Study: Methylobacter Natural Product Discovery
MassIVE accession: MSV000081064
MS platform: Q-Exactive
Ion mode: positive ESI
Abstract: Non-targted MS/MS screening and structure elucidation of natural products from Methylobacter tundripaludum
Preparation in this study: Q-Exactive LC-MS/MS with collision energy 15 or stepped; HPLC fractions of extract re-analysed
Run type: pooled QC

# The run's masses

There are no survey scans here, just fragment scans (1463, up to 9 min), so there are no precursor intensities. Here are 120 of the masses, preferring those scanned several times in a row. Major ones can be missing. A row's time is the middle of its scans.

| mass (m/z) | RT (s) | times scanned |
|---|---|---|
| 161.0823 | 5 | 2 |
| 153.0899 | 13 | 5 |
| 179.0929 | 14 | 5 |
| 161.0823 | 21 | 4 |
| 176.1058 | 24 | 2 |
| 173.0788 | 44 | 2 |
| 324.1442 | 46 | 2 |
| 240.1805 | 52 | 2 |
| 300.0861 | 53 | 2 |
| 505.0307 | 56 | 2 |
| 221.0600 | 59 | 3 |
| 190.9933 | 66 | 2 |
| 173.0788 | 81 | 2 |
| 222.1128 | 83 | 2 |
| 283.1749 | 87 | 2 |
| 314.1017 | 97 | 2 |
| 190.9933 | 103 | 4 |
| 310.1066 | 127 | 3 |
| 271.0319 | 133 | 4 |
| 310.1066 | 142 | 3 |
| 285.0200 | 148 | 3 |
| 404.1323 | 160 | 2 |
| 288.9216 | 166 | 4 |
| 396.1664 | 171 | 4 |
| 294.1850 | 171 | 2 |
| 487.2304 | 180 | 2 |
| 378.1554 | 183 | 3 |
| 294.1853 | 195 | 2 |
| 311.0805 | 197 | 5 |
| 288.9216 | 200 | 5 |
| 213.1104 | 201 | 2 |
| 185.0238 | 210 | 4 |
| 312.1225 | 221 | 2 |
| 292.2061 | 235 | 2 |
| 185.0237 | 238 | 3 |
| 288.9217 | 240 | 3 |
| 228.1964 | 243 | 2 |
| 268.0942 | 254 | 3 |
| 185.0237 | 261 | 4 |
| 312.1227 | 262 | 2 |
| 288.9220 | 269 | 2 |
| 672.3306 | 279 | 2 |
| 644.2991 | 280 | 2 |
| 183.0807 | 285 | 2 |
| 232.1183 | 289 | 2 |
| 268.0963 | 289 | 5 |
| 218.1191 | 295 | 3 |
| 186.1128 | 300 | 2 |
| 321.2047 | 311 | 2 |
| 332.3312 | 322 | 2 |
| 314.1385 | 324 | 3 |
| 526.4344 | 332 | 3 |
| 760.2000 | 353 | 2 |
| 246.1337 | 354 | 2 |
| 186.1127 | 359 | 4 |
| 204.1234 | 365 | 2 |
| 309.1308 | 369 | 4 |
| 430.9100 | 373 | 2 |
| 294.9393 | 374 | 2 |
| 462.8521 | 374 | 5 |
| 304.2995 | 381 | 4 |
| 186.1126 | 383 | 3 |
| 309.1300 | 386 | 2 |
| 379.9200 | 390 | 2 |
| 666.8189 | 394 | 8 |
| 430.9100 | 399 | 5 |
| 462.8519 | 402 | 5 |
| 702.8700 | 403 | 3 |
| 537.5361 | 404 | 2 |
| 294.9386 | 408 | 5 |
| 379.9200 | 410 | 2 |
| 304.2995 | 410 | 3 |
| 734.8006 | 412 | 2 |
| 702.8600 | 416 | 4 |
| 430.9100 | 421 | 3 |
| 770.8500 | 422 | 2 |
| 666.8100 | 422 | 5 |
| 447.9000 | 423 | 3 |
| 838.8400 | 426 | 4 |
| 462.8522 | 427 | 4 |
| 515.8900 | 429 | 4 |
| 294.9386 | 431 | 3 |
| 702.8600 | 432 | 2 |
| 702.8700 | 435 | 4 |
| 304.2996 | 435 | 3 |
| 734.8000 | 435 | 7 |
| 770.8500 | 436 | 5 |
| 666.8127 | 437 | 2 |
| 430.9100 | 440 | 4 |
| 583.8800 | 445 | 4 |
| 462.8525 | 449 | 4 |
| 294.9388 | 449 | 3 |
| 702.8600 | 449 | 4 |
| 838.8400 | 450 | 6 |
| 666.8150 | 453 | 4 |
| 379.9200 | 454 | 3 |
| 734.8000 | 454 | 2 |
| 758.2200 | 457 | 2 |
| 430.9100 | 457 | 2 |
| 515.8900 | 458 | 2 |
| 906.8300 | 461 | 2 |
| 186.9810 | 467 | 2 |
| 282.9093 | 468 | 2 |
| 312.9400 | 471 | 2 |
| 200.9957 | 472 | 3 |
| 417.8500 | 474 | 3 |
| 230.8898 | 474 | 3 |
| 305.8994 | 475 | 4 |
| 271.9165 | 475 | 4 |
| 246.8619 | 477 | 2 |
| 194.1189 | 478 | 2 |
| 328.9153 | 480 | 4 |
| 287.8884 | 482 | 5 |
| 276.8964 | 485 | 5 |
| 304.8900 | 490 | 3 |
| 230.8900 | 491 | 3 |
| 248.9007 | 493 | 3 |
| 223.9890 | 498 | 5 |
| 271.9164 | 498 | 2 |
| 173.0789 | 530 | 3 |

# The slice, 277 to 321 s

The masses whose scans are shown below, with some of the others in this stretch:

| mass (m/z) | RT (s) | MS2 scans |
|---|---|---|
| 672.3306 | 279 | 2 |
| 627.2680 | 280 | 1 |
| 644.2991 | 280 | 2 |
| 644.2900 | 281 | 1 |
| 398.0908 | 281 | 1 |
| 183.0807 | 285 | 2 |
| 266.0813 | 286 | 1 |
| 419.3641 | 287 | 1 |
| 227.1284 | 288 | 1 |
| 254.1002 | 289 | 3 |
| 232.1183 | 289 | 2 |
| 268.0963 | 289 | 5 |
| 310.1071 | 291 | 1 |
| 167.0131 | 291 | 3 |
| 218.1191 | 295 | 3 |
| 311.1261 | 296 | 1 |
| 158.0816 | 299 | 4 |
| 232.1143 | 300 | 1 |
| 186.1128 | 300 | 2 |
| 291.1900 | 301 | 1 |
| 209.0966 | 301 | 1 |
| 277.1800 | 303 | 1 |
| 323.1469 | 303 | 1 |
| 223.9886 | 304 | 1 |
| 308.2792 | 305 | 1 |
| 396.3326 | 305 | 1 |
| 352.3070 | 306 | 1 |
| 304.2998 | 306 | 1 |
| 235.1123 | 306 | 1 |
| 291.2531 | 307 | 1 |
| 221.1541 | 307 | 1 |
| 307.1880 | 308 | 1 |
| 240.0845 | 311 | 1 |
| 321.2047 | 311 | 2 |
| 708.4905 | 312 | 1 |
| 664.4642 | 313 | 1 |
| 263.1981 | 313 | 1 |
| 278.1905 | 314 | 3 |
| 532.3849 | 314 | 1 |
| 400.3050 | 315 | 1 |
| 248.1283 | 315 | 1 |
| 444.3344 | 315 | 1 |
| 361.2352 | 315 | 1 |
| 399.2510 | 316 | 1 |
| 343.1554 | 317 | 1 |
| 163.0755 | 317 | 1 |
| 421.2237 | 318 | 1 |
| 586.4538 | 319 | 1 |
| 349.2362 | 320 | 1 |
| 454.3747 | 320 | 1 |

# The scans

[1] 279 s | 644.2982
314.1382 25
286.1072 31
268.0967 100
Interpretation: Ion formula probably C36H42N3O8+. Another ion of the same compound would help confirm this.
Peak assignments: m/z 268.0967 C16H14NO3+ | m/z 286.1072 C16H16NO4+ | m/z 314.1382 C18H20NO4+

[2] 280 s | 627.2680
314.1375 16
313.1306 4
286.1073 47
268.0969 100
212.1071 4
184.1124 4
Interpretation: The ion is C36H39N2O8+.
Peak assignments: m/z 184.1124 C13H14N+ | m/z 268.0969 C16H14NO3+ | m/z 286.1073 C16H16NO4+ | m/z 314.1375 C18H20NO4+

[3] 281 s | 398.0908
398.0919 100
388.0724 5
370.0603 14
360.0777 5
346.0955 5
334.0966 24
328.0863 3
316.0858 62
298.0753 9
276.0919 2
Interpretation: Losses from the precursor: C2H4 to 370.0603. Formula candidates: C17H20NO8S+, score 0.49. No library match.

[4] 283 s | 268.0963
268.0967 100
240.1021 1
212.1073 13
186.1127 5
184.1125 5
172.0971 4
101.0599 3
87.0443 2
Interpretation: The ion is C16H14NO3+. A better scan would help confirm this.
Peak assignments: m/z 87.0443 C4H7O2+ | m/z 184.1125 C13H14N+ (C3O3 lost) | m/z 212.1073 C14H14NO+ (C2O2 lost) | m/z 240.1021 C15H14NO2+ (CO lost) | m/z 268.0967 C16H14NO3+ (precursor)

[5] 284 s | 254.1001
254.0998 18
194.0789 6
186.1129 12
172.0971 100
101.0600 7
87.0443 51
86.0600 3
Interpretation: Tentatively 2-[acetyl(2-acetyloxyethyl)amino]ethyl acetate, CC(=O)OCCN(CCOC(C)=O)C(C)=O (C10H17NO5, [M+Na]+).
Ranked candidates for C10H17NO5 [M+Na]+: 2-[acetyl(2-acetyloxyethyl)amino]ethyl acetate, CC(=O)OCCN(CCOC(C)=O)C(C)=O 65% | not listed 35%
Peak assignments: m/z 87.0443 C4H7O2+ | m/z 101.0600 C5H9O2+ | m/z 172.0971 C8H14NO3+ (C2H3NaO2 lost) | m/z 186.1129 C9H16NO3+ (CHNaO2 lost) | m/z 194.0789 C8H13NNaO3+ (C2H4O2 lost) | m/z 254.0998 C10H17NNaO5+ (precursor)

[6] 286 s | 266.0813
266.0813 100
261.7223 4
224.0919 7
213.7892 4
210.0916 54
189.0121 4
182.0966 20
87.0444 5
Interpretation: Ion formula probably C16H12NO3+.
Peak assignments: m/z 182.0966 C13H12N+ (C3O3 lost) | m/z 210.0916 C14H12NO+ (C2O2 lost) | m/z 266.0813 C16H12NO3+ (precursor)

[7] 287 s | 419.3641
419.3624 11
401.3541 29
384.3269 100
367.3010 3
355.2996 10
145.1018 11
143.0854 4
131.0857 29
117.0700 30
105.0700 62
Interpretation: Likely formula C26H46N2O2 ([M+H]+, ion C26H47N2O2+).
Peak assignments: m/z 105.0700 C8H9+ | m/z 117.0700 C9H9+ | m/z 131.0857 C10H11+ | m/z 143.0854 C11H11+ | m/z 145.1018 C11H13+ | m/z 355.2996 C25H39O+ | m/z 384.3269 C26H42NO+ (H2O + NH3 lost) | m/z 401.3541 C26H45N2O+ (H2O lost) | m/z 419.3624 C26H47N2O2+ (precursor)

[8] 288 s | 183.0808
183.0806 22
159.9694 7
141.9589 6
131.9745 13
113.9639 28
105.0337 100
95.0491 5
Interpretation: [M+H]+ of C13H10O: Benzophenone, O=C(c1ccccc1)c1ccccc1.
Ranked candidates for C13H10O [M+H]+: Benzophenone, O=C(c1ccccc1)c1ccccc1 94% | not listed 6%
Peak assignments: m/z 95.0491 C6H7O+ (C7H4 lost) | m/z 105.0337 C7H5O+ benzoyl | m/z 183.0806 C13H11O+ (precursor)

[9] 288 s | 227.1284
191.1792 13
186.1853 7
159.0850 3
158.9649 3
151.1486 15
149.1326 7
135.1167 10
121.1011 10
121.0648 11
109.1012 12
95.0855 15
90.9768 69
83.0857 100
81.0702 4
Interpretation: [M+H]+ of C12H18O4; a weak lead is 1,6-Bis(acryloyloxy)hexane, C=CC(=O)OCCCCCCOC(=O)C=C or something close to it.
Ranked candidates for C12H18O4 [M+H]+: 1,6-Bis(acryloyloxy)hexane, C=CC(=O)OCCCCCCOC(=O)C=C 44% | (3-methyl-5-prop-2-enoyloxypentyl) prop-2-enoate, C=CC(=O)OCCC(C)CCOC(=O)C=C 8% | 5-prop-2-enoyloxyhexyl prop-2-enoate, C=CC(=O)OCCCCC(C)OC(=O)C=C 4% | 2-prop-2-enoyloxyhexyl prop-2-enoate, C=CC(=O)OCC(CCCC)OC(=O)C=C 4% | not listed 40%
Peak assignments: m/z 83.0857 C6H11+ | m/z 95.0855 C7H11+ | m/z 109.1012 C8H13+ | m/z 121.0648 C8H9O+ | m/z 121.1011 C9H13+ | m/z 135.1167 C10H15+ (C2H4O4 lost) | m/z 149.1326 C11H17+ (CH2O4 lost)

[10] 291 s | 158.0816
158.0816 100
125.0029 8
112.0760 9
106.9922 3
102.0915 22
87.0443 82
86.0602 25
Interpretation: The ion is C7H12NO3+.
Peak assignments: m/z 86.0602 C4H8NO+ (C3H4O2 lost) | m/z 87.0443 C4H7O2+ (C3H5NO lost) | m/z 102.0915 C5H12NO+ (C2O2 lost) | m/z 112.0760 C6H10NO+ (CH2O2 lost) | m/z 158.0816 C7H12NO3+ (precursor)

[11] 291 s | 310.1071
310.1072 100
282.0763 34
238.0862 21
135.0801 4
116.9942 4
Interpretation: Likely formula C18H15NO4 ([M+H]+, ion C18H16NO4+).
Ranked candidates for C18H15NO4 [M+H]+: ethyl 4-(1,3-dioxo-4H-isoquinolin-2-yl)benzoate, CCOC(=O)c1ccc(N2C(=O)Cc3ccccc3C2=O)cc1 48% | not listed 52%
Peak assignments: m/z 135.0801 C9H11O+ | m/z 238.0862 C15H12NO2+ (C3H4O2 lost) | m/z 282.0763 C16H12NO4+ (C2H4 lost) | m/z 310.1072 C18H16NO4+ (precursor)

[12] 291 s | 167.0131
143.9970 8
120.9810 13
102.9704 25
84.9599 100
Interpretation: Reads as inorganic or metal-containing ion.

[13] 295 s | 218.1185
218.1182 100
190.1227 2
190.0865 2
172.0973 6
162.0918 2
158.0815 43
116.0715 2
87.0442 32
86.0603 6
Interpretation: No confident formula. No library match.

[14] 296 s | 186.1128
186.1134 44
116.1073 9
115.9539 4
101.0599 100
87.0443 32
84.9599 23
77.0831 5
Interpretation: The ion is C9H16NO3+.
Peak assignments: m/z 87.0443 C4H7O2+ (C5H9NO lost) | m/z 101.0599 C5H9O2+ (C4H7NO lost) | m/z 116.1073 C6H14NO+ (C3H2O2 lost) | m/z 186.1134 C9H16NO3+ (precursor)

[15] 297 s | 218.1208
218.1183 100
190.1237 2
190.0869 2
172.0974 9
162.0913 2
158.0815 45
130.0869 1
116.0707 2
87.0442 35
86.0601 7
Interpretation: No confident formula. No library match.

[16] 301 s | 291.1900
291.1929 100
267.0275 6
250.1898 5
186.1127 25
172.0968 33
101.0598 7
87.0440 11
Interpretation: Formula candidates: C13H27N2O5+, score 0.18. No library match.

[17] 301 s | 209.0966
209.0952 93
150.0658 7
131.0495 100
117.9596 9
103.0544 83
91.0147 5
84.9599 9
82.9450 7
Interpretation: Likely formula C15H12O ([M+H]+, ion C15H13O+).
Ranked candidates for C15H12O [M+H]+: Chalcone, O=C(C=Cc1ccccc1)c1ccccc1 24% | O=C1CC(c2ccccc2)c2ccccc21 17% | 3,3-diphenylprop-1-en-1-one, O=C=CC(c1ccccc1)c1ccccc1 5% | not listed 54%
Peak assignments: m/z 103.0544 C8H7+ | m/z 131.0495 C9H7O+ (C6H6 lost) | m/z 209.0952 C15H13O+ (precursor)

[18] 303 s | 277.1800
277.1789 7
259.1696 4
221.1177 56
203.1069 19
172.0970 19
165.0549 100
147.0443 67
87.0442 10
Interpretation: Ion formula probably C17H25O3+. Likely class: Cinnamic acids and derivatives.
Peak assignments: m/z 87.0442 C4H7O2+ | m/z 147.0443 C9H7O2+ | m/z 165.0549 C9H9O3+ | m/z 203.1069 C13H15O2+ (C4H10O lost) | m/z 221.1177 C13H17O3+ (C4H8 lost) | m/z 259.1696 C17H23O2+ (H2O lost) | m/z 277.1789 C17H25O3+ (precursor)

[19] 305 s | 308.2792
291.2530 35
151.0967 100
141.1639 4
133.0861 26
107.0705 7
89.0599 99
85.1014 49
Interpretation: [M+NH4]+ of C16H34O4; a weak lead is 2-[2-(2-decoxyethoxy)ethoxy]ethanol, CCCCCCCCCCOCCOCCOCCO or something close to it.
Peak assignments: m/z 85.1014 C6H13+ | m/z 107.0705 C4H11O3+ | m/z 151.0967 C6H15O4+ | m/z 291.2530 C16H35O4+ (NH3 lost)

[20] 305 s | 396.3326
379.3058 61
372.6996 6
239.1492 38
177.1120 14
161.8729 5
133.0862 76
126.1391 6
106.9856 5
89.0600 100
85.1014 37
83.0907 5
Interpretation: Likely formula C20H42O6 ([M+NH4]+, ion C20H46NO6+).
Ranked candidates for C20H42O6 [M+NH4]+: 2-[2-[2-[2-(2-decoxyethoxy)ethoxy]ethoxy]ethoxy]ethanol, CCCCCCCCCCOCCOCCOCCOCCOCCO 45% | CCCCCCC(C)CCOCCOCCOCCOCCOCCO 7% | CCC(C)CCCCCCOCCOCCOCCOCCOCCO 6% | CC(C)CCCC(C)CCOCCOCCOCCOCCOCCO 5% | CC(C)CCCCCCCOCCOCCOCCOCCOCCO 3% | not listed 34%
Peak assignments: m/z 85.1014 C6H13+ | m/z 89.0600 C4H9O2+ | m/z 133.0862 C6H13O3+ | m/z 177.1120 C8H17O4+ | m/z 239.1492 C10H23O6+ | m/z 379.3058 C20H43O6+ (NH3 lost)

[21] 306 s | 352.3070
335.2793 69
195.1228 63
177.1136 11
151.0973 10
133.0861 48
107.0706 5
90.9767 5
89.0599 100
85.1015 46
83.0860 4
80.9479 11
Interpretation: Likely formula C18H38O5 ([M+NH4]+, ion C18H42NO5+).
Ranked candidates for C18H38O5 [M+NH4]+: 2-[2-[2-(2-decoxyethoxy)ethoxy]ethoxy]ethanol, CCCCCCCCCCOCCOCCOCCOCCO 37% | 2-[2-[2-[2-(8-methylnonoxy)ethoxy]ethoxy]ethoxy]ethanol, CC(C)CCCCCCCOCCOCCOCCOCCO 5% | not listed 58%
Peak assignments: m/z 85.1015 C6H13+ | m/z 107.0706 C4H11O3+ | m/z 151.0973 C6H15O4+ | m/z 195.1228 C8H19O5+ | m/z 335.2793 C18H39O5+ (NH3 lost)

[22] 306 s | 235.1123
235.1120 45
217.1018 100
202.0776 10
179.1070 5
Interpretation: Likely formula C17H14O ([M+H]+, ion C17H15O+).
Ranked candidates for C17H14O [M+H]+: CC(=O)C1c2ccccc2C=Cc2ccccc21 43% | CC12CC(=O)C(c3ccccc31)c1ccccc12 8% | CC(=O)C12CC(c3ccccc31)c1ccccc12 5% | CC(=O)c1ccccc1C1C=Cc2ccccc21 (in silico) 3% | not listed 41%
Peak assignments: m/z 217.1018 C17H13+ (H2O lost) | m/z 235.1120 C17H15O+ (precursor)

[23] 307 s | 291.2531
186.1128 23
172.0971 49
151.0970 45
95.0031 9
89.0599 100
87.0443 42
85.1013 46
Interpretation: Elutes with scan 19, and the two masses fit one molecule, C16H34O4, as [M+NH4]+ there and [M+H]+ here. The ion is then C16H35O4+.
Ranked candidates for C16H34O4 [M+H]+: 2-[2-(2-decoxyethoxy)ethoxy]ethanol, CCCCCCCCCCOCCOCCOCCO 50% | not listed 50%
Peak assignments: m/z 85.1013 C6H13+ | m/z 87.0443 C4H7O2+ | m/z 151.0970 C6H15O4+

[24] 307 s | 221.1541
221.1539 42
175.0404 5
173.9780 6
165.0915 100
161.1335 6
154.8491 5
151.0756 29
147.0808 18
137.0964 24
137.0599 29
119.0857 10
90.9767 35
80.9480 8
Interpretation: Tentatively 2,6-Di-tert-butyl-1,4-benzoquinone, CC(C)(C)C1=CC(=O)C=C(C(C)(C)C)C1=O (C14H20O2, [M+H]+).
Ranked candidates for C14H20O2 [M+H]+: 2,6-Di-tert-butyl-1,4-benzoquinone, CC(C)(C)C1=CC(=O)C=C(C(C)(C)C)C1=O 62% | CC(C)(C)C1=CC(=O)C(C(C)(C)C)=CC1=O 7% | 2,2,5,7,8-Pentamethyl-6-chromanol, Cc1c(C)c2c(c(C)c1O)CCC(C)(C)O2 6% | 2,6-di(butan-2-yl)cyclohexa-2,5-diene-1,4-dione, CCC(C)C1=CC(=O)C=C(C(C)CC)C1=O 4% | not listed 21%
Peak assignments: m/z 119.0857 C9H11+ | m/z 137.0599 C8H9O2+ (C6H12 lost) | m/z 137.0964 C9H13O+ (C5H8O lost) | m/z 147.0808 C10H11O+ (C4H10O lost) | m/z 151.0756 C9H11O2+ (C5H10 lost) | m/z 161.1335 C12H17+ (C2H4O2 lost) | m/z 165.0915 C10H13O2+ (C4H8 lost) | m/z 221.1539 C14H21O2+ (precursor)

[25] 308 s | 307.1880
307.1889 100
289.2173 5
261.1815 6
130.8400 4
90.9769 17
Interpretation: Ion formula probably C16H28NaO4+.

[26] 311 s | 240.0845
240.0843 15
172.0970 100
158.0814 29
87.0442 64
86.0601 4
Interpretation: Formula candidates: C9H15NNaO5+, score 0.16. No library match.

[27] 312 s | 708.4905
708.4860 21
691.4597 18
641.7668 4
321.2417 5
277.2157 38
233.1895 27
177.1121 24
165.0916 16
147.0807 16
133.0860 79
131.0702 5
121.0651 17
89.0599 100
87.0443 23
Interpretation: Tentatively Octoxynol-11, CC(C)(C)CC(C)(C)c1ccc(OCCOCCOCCOCCOCCOCCOCCOCCOCCOCCOCCO)cc1 (C36H66O12, [M+NH4]+).
Ranked candidates for C36H66O12 [M+NH4]+: Octoxynol-11, CC(C)(C)CC(C)(C)c1ccc(OCCOCCOCCOCCOCCOCCOCCOCCOCCOCCOCCO)cc1 57% | CCCCCCCCc1ccc(OCCOCCOCCOCCOCCOCCOCCOCCOCCOCCOCCO)cc1 8% | not listed 35%
Peak assignments: m/z 87.0443 C4H7O2+ | m/z 89.0599 C4H9O2+ | m/z 121.0651 C8H9O+ | m/z 131.0702 C6H11O3+ | m/z 133.0860 C6H13O3+ | m/z 147.0807 C10H11O+ | m/z 165.0916 C10H13O2+ | m/z 177.1121 C8H17O4+ | m/z 233.1895 C16H25O+ | m/z 277.2157 C18H29O2+ | m/z 321.2417 C20H33O3+ | m/z 691.4597 C36H67O12+ (NH3 lost) | m/z 708.4860 C36H70NO12+ (precursor)

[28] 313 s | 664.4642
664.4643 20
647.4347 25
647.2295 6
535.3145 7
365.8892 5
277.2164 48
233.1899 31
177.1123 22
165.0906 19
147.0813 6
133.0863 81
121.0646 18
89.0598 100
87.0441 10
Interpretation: Likely formula C34H62O11 ([M+NH4]+, ion C34H66NO11+).
Ranked candidates for C34H62O11 [M+NH4]+: Oxtoxynol-10, CC(C)(C)CC(C)(C)c1ccc(OCCOCCOCCOCCOCCOCCOCCOCCOCCOCCO)cc1 48% | CCCCCCCCc1ccc(OCCOCCOCCOCCOCCOCCOCCOCCOCCOCCO)cc1 10% | not listed 42%
Peak assignments: m/z 87.0441 C4H7O2+ | m/z 89.0598 C4H9O2+ | m/z 121.0646 C8H9O+ | m/z 133.0863 C6H13O3+ | m/z 147.0813 C10H11O+ | m/z 165.0906 C10H13O2+ | m/z 177.1123 C8H17O4+ | m/z 233.1899 C16H25O+ | m/z 277.2164 C18H29O2+ | m/z 535.3145 C26H47O11+ | m/z 647.4347 C34H63O11+ (NH3 lost) | m/z 664.4643 C34H66NO11+ (precursor)

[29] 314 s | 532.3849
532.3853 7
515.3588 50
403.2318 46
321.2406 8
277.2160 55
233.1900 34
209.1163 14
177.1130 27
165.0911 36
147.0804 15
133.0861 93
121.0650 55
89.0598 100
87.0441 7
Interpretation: Likely CC(C)(C)CC(C)(C)c1ccc(OCCOCCOCCOCCOCCOCCOCCO)cc1 (C28H50O8, [M+NH4]+). Likely class: Benzene and substituted derivatives.
Ranked candidates for C28H50O8 [M+NH4]+: CC(C)(C)CC(C)(C)c1ccc(OCCOCCOCCOCCOCCOCCOCCO)cc1 74% | not listed 26%
Peak assignments: m/z 87.0441 C4H7O2+ | m/z 121.0650 C8H9O+ | m/z 147.0804 C10H11O+ | m/z 165.0911 C10H13O2+ | m/z 209.1163 C12H17O3+ | m/z 233.1900 C16H25O+ | m/z 277.2160 C18H29O2+ | m/z 403.2318 C20H35O8+ | m/z 515.3588 C28H51O8+ (NH3 lost) | m/z 532.3853 C28H54NO8+ (precursor)

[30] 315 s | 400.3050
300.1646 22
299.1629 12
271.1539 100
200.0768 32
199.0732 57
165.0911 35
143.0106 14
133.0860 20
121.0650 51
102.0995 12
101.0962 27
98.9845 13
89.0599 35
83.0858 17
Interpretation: [M+NH4]+ of C22H38O5; a weak lead is Triton X-45(n=4), CC(C)(C)CC(C)(C)c1ccc(OCCOCCOCCOCCO)cc1 or something close to it.
Ranked candidates for C22H38O5 [M+NH4]+: Triton X-45(n=4), CC(C)(C)CC(C)(C)c1ccc(OCCOCCOCCOCCO)cc1 35% | not listed 65%
Peak assignments: m/z 83.0858 C6H11+ | m/z 101.0962 C6H13O+ | m/z 121.0650 C8H9O+ | m/z 165.0911 C10H13O2+ | m/z 271.1539 C14H23O5+

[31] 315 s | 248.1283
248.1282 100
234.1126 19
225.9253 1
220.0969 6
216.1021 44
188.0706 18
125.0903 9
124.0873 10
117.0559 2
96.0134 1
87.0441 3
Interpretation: Likely formula C14H17NO3 ([M+H]+, ion C14H18NO3+).
Peak assignments: m/z 87.0441 C4H7O2+ | m/z 188.0706 C11H10NO2+ (C3H8O lost) | m/z 216.1021 C13H14NO2+ (CH4O lost) | m/z 220.0969 C12H14NO3+ (C2H4 lost) | m/z 234.1126 C13H16NO3+ (CH2 lost) | m/z 248.1282 C14H18NO3+ (precursor)

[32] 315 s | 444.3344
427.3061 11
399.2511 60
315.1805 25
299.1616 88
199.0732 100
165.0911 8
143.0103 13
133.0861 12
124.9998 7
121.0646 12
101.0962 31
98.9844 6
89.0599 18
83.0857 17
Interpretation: Likely formula C24H42O6 ([M+NH4]+, ion C24H46NO6+). Much of the strong signal is not assigned to this ion.

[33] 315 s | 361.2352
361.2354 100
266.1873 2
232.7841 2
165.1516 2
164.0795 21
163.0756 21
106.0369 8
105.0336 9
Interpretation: Ion formula probably C20H34NaO4+.
Peak assignments: m/z 105.0336 C7H5O+ | m/z 163.0756 C10H11O2+ | m/z 361.2354 C20H34NaO4+ (precursor)

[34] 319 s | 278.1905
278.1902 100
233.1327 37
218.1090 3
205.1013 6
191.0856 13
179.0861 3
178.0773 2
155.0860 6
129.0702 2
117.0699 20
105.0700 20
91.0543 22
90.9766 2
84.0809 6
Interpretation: Level 2: Amitriptyline | C20H23N | [M+H]+ | CN(C)CCC=C1c2ccccc2CCc2ccccc21.
Peak assignments: m/z 84.0809 C5H10N+ | m/z 91.0543 C7H7+ benzyl/tropylium | m/z 105.0700 C8H9+ | m/z 117.0699 C9H9+ | m/z 129.0702 C10H9+ | m/z 155.0860 C12H11+ | m/z 179.0861 C14H11+ (C6H13N lost) | m/z 191.0856 C15H11+ (C5H13N lost) | m/z 205.1013 C16H13+ (C4H11N lost) | m/z 233.1327 C18H17+ (C2H7N lost) | m/z 278.1902 C20H24N+ (precursor)

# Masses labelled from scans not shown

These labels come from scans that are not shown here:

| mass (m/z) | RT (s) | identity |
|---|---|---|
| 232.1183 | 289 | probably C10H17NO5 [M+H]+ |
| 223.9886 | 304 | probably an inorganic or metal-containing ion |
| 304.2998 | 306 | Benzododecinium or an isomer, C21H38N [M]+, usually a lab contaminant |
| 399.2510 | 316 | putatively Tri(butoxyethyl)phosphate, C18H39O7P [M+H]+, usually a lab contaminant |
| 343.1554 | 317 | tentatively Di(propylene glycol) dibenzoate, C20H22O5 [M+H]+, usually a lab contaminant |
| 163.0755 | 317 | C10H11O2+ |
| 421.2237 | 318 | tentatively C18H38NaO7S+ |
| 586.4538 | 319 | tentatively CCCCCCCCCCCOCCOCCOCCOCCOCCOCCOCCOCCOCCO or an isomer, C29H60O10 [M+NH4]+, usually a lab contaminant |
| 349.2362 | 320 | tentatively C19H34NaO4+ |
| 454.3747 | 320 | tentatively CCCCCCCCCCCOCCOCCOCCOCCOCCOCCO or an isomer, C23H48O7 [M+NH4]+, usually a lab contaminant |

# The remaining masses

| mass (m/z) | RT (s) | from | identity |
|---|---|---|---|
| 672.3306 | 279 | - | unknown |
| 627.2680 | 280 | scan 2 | C36H39N2O8+ |
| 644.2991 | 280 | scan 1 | tentatively C36H42N3O8+ |
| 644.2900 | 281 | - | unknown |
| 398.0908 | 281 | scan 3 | unknown |
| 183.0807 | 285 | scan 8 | Benzophenone, C13H10O [M+H]+, usually a lab contaminant |
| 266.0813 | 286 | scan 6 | tentatively C16H12NO3+ |
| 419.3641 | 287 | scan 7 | probably C26H46N2O2 [M+H]+ |
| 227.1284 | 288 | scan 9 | tentatively 1,6-Bis(acryloyloxy)hexane or an isomer, C12H18O4 [M+H]+, usually a lab contaminant |
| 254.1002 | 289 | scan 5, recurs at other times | tentatively 2-[acetyl(2-acetyloxyethyl)amino]ethyl acetate, C10H17NO5 [M+Na]+, usually a lab contaminant (perhaps background, or a peak's tail) |
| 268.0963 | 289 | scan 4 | probably C16H14NO3+ |
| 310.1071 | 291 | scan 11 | probably C18H15NO4 [M+H]+ |
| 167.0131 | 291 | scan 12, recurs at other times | probably an inorganic or metal-containing ion (perhaps background, or a peak's tail) |
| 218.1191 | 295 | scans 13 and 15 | unknown |
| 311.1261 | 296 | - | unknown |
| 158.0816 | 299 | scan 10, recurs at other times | C7H12NO3+ (perhaps background, or a peak's tail) |
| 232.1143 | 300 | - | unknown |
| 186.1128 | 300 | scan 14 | C9H16NO3+ |
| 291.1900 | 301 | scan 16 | unknown |
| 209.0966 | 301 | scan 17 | probably C15H12O [M+H]+ |
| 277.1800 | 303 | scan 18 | tentatively C17H25O3+ |
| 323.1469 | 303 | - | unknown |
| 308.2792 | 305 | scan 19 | tentatively 2-[2-(2-decoxyethoxy)ethoxy]ethanol or an isomer, C16H34O4 [M+NH4]+, usually a lab contaminant |
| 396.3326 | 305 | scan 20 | probably C20H42O6 [M+NH4]+ |
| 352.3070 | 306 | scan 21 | probably C18H38O5 [M+NH4]+ |
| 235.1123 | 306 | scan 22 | probably C17H14O [M+H]+ |
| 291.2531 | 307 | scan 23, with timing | probably [M+H]+ of the molecule that gives 308.2792 (tentatively 2-[2-(2-decoxyethoxy)ethoxy]ethanol or an isomer), usually a lab contaminant |
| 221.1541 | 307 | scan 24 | tentatively 2,6-Di-tert-butyl-1,4-benzoquinone, C14H20O2 [M+H]+, usually a lab contaminant |
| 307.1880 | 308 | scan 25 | tentatively C16H28NaO4+ |
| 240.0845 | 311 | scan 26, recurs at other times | unknown (perhaps background, or a peak's tail) |
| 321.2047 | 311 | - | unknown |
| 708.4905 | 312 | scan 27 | tentatively Octoxynol-11, C36H66O12 [M+NH4]+, usually a lab contaminant |
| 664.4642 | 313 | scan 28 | probably C34H62O11 [M+NH4]+ |
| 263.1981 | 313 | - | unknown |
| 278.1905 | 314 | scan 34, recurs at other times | putatively Amitriptyline, C20H23N [M+H]+ (perhaps background, or a peak's tail) |
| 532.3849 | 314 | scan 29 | likely CC(C)(C)CC(C)(C)c1ccc(OCCOCCOCCOCCOCCOCCOCCO)cc1, C28H50O8 [M+NH4]+, usually a lab contaminant |
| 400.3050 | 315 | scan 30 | tentatively Triton X-45(n=4) or an isomer, C22H38O5 [M+NH4]+, usually a lab contaminant |
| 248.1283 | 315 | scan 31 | probably C14H17NO3 [M+H]+ |
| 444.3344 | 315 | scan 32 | probably C24H42O6 [M+NH4]+ (the spectrum may be mixed) |
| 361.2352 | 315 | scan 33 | tentatively C20H34NaO4+ |

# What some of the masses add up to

- At 305 s, 2 masses probably come from one molecule, tentatively 2-[2-(2-decoxyethoxy)ethoxy]ethanol or an isomer (C16H34O4), usually a lab contaminant: 308.2792 [M+NH4]+ and 291.2531 [M+H]+.